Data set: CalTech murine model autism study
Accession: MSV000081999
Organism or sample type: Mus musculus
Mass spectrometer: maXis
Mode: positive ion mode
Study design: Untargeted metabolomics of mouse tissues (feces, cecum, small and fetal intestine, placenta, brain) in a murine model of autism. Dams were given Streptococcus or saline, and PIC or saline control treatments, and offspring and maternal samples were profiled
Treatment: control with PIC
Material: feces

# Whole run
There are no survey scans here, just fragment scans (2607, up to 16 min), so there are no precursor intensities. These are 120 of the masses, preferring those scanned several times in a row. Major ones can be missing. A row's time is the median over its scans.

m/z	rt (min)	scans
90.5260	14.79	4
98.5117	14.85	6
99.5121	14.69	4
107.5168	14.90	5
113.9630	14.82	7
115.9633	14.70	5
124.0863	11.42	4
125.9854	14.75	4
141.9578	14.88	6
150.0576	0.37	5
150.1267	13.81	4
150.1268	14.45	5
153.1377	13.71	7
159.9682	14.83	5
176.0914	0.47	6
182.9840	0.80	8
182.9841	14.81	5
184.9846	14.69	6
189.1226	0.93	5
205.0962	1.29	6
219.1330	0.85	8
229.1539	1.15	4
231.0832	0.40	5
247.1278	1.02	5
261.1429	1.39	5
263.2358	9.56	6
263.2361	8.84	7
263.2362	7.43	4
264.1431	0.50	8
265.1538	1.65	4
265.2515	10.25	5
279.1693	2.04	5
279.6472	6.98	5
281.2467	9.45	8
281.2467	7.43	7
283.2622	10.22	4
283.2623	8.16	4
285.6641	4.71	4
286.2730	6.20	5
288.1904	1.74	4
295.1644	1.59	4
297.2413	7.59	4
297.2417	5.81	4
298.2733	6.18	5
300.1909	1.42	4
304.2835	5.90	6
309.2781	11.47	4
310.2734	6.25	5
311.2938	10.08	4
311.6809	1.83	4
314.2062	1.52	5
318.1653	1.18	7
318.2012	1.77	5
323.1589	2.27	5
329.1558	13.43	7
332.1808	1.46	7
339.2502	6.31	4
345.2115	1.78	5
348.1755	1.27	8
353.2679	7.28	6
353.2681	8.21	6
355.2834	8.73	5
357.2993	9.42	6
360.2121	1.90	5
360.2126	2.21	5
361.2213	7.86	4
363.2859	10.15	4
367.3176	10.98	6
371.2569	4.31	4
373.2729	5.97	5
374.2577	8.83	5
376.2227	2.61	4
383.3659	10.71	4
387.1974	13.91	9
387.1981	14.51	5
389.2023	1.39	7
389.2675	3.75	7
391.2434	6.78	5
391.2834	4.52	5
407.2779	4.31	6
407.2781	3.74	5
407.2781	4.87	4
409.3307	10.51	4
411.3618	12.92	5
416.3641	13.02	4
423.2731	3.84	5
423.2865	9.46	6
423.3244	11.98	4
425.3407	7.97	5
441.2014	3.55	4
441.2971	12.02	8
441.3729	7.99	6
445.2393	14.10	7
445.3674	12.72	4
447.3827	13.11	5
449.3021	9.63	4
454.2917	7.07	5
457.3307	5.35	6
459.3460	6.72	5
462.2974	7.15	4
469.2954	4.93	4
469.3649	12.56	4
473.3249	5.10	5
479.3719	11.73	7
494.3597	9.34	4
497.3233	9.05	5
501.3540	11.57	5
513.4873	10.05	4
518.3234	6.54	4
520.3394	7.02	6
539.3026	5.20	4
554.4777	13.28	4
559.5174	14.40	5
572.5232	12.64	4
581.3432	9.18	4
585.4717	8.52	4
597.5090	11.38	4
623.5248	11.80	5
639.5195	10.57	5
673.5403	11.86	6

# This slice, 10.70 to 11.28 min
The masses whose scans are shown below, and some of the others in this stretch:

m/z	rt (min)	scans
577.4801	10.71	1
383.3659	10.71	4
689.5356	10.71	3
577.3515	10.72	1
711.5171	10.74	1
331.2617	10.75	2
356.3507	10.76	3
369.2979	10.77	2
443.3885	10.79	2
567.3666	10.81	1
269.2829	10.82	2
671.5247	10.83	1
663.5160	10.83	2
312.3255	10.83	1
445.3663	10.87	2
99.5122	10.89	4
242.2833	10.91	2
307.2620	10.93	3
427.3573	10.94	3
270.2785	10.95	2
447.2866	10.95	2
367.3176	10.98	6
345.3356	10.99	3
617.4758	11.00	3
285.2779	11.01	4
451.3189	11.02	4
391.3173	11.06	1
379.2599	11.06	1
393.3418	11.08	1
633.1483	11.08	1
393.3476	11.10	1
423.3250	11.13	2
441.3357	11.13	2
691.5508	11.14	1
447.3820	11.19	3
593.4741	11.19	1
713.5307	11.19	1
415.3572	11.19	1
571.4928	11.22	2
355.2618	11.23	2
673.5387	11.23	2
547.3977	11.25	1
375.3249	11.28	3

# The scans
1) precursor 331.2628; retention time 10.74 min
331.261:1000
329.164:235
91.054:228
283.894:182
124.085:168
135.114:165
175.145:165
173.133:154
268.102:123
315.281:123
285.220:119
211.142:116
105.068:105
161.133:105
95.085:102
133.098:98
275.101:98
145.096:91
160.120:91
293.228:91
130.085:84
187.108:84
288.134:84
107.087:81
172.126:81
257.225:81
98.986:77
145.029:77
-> Best ion formula, uncertain: C22H35O2+.

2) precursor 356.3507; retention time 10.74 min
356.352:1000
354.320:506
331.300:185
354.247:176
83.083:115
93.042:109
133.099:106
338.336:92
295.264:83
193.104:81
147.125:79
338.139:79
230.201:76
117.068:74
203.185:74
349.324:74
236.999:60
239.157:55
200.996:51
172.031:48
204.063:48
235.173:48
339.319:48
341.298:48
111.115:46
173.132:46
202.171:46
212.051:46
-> Best ion formula, uncertain: C22H46NO2+.

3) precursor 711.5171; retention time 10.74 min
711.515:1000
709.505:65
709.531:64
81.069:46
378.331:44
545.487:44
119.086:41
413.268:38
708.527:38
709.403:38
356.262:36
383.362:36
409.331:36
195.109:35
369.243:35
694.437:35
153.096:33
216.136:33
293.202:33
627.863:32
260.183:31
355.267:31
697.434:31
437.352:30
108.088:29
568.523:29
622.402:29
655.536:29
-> Best ion formula, uncertain: C42H72NaO7+. Another ion of the same compound would help confirm this.

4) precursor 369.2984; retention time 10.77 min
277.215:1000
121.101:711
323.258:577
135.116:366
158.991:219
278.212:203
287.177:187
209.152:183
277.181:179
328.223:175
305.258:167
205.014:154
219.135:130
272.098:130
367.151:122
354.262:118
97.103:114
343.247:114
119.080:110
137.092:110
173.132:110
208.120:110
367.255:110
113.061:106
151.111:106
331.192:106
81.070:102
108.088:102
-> Best ion formula, uncertain: C22H41O4+. Much of the strong signal is not assigned to this ion.

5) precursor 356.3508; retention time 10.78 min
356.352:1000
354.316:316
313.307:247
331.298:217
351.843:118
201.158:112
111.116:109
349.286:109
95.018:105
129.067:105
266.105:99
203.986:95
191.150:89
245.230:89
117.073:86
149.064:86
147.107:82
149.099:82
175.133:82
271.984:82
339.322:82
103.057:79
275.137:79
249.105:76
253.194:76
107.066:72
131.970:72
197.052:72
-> Best ion formula, uncertain: C22H46NO2+.

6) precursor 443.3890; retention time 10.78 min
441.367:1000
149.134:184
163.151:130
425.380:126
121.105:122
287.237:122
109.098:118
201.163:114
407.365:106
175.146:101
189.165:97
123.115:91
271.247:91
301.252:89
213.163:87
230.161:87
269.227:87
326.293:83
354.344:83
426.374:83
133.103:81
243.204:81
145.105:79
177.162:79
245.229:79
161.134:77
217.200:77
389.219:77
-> Best ion formula, uncertain: C30H51O2+. A better scan would help confirm this. Much of the strong signal is not assigned to this ion.

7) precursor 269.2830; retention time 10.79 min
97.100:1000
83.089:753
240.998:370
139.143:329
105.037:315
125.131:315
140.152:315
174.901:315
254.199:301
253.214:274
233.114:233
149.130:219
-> Tentatively the lipid FOH 18:1 (C18H36O, [M+H]+). Much of the strong signal is not assigned to this ion.

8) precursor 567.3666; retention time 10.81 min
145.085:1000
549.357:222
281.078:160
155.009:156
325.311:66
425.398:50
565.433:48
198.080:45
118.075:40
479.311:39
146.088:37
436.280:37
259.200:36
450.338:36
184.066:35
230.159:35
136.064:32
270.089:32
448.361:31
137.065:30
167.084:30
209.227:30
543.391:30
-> Neutral losses: H2O to 549.357. Low-mass fragments fit 145.085 C7H13O3+.

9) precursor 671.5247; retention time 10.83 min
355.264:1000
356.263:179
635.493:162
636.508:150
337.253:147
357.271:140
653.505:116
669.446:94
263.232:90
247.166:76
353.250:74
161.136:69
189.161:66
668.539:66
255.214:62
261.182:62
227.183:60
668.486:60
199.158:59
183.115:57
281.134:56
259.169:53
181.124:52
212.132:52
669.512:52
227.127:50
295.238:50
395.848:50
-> Best ion formula, uncertain: C42H71O6+.

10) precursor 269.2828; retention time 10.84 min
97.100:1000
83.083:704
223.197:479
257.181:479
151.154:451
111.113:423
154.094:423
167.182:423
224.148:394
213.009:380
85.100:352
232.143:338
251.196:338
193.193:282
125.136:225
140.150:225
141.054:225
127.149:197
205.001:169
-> C18H37O+; most likely C18H36O as [M+H]+. No structure assigned. Much of the strong signal is not assigned to this ion.

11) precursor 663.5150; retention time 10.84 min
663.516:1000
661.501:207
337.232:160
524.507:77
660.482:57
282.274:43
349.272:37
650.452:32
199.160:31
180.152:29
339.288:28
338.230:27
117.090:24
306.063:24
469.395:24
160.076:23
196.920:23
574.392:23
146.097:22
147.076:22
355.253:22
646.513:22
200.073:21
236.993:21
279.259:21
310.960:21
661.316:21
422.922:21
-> Best ion formula, uncertain: C38H72NaO7+.

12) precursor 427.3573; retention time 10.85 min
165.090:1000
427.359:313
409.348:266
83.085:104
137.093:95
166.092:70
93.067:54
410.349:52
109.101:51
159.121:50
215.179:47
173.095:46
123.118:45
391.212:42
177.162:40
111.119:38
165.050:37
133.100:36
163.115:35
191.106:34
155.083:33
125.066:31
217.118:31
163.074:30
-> Best ion formula, uncertain: C29H47O2+. A better scan would help confirm this. (p = 0.88).
Chance of each structure for C29H46O2 [M+H]+:
  CC(C)=CC(=O)CC(C)C1CCC2C3CC=C4C(C)(C)C(O)CCC4(C)C3CCC12C: 0.11
  4alpha-formyl-ergosta-7,24(241)-dien-3beta-ol, C=C(CCC(C)C1CCC2C3=CCC4C(C=O)C(O)CCC4(C)C3CCC21C)C(C)C: 0.04
  (3beta,23E)-3-Hydroxy-27-norcycloart-23-en-25-one, CC(=O)C=CCC(C)C1CCC2(C)C3CCC4C(C)(C)C(O)CCC45CC35CCC12C: 0.03
  not listed: 0.82
Peak formulas, by exact mass:
  427.359 C29H47O2+ (precursor)
  215.179 C16H23+
  173.095 C12H13O+
  165.090 C10H13O2+
  109.101 C8H13+
  83.085 C6H11+

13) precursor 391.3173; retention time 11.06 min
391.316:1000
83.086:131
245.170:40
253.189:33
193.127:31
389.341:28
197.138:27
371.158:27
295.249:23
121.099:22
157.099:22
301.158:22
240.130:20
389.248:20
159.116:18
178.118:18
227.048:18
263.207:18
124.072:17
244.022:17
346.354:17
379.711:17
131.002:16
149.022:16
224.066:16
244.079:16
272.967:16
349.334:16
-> Low-mass fragments fit 159.116 C12H15+.

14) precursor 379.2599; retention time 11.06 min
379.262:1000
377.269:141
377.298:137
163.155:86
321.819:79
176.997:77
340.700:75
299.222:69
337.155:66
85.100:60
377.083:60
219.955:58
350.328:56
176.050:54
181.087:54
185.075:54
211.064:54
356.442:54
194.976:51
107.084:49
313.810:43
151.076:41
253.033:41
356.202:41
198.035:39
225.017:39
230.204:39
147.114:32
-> Low-mass fragments fit 163.155 C6H19N4O+, 85.100 C6H13+.

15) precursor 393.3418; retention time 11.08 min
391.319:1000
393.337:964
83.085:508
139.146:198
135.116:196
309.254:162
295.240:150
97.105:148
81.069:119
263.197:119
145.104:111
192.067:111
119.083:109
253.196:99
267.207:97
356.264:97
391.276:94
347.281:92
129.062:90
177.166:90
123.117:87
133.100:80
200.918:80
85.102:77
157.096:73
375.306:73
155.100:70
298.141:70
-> Low-mass fragments fit 157.096 C7H13N2O2+, 135.116 C10H15+, 133.100 C10H13+, 83.085 C6H11+, 81.069 C6H9+.

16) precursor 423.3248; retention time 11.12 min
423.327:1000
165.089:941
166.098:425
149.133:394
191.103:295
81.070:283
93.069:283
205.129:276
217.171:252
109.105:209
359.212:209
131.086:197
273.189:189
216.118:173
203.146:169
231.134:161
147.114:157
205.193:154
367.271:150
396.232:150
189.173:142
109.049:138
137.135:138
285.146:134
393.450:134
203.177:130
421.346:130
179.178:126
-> Low-mass fragments fit 93.069 C7H9+.

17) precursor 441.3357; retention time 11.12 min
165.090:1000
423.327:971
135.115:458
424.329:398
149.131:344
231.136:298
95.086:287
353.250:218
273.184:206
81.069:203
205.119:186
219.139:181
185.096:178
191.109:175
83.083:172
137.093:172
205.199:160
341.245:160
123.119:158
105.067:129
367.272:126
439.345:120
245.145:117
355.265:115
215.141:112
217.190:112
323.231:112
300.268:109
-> Best ion formula, uncertain: C29H45O3+.

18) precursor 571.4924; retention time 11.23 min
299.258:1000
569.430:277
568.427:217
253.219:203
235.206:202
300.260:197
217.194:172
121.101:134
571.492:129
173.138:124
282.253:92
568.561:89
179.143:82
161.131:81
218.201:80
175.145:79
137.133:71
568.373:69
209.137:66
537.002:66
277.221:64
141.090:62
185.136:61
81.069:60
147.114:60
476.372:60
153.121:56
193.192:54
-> Best ion formula, uncertain: C34H67O6+.

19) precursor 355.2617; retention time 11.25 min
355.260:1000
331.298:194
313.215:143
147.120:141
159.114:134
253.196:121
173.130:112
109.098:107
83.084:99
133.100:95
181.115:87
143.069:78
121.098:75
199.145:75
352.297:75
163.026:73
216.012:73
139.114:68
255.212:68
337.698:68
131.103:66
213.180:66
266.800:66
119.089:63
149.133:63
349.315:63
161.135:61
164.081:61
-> Neutral losses: C3H6 to 313.215. Low-mass fragments fit 133.100 C10H13+, 83.084 C6H11+.

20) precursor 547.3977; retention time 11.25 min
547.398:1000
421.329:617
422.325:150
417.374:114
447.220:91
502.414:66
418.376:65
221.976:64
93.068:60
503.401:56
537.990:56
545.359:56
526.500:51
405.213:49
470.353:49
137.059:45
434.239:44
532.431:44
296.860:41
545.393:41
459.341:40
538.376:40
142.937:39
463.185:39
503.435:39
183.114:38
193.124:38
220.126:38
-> Best ion formula, uncertain: C33H55O6+. (p = 0.59).
Peak formulas, by exact mass:
  421.329 C26H45O4+
  418.376 C28H50O2+•
  137.059 C8H9O2+

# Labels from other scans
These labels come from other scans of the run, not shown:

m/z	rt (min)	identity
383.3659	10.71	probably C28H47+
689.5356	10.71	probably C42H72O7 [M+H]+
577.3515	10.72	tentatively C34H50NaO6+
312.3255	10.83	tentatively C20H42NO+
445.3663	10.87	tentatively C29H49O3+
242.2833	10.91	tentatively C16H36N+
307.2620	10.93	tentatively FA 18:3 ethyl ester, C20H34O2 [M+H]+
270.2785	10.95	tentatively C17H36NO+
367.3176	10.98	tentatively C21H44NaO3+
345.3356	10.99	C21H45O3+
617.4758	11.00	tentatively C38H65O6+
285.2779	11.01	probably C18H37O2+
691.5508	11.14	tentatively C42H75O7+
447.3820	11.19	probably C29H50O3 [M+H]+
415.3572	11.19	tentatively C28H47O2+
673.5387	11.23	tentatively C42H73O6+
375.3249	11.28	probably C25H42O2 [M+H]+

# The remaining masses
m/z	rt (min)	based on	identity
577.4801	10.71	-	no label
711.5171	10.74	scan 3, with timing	probably [M+Na]+ of the molecule that gives 689.5356 (C42H72O7)
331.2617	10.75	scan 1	tentatively C22H35O2+
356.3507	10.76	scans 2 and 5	tentatively C22H46NO2+
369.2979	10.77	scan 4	tentatively C22H41O4+ (the spectrum may be mixed)
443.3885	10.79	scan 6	tentatively C30H51O2+ (the spectrum may be mixed)
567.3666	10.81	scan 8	no label
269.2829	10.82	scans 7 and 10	tentatively FOH 18:1, C18H36O [M+H]+ (the spectrum may be mixed)
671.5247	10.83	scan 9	tentatively C42H71O6+
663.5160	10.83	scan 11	tentatively C38H72NaO7+
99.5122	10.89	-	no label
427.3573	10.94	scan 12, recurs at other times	tentatively C29H47O2+ (perhaps background, or a peak's tail)
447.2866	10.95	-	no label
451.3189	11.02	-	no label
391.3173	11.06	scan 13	no label
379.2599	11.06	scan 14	no label
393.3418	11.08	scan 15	no label
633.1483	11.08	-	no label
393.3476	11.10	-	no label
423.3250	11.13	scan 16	no label
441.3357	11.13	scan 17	tentatively C29H45O3+
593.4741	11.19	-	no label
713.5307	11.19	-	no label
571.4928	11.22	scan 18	tentatively C34H67O6+
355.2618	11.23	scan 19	no label
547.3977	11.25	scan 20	tentatively C33H55O6+

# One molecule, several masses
- At 10.71 min, 2 masses probably come from one molecule, C42H72O7: 689.5356 [M+H]+ and 711.5171 [M+Na]+.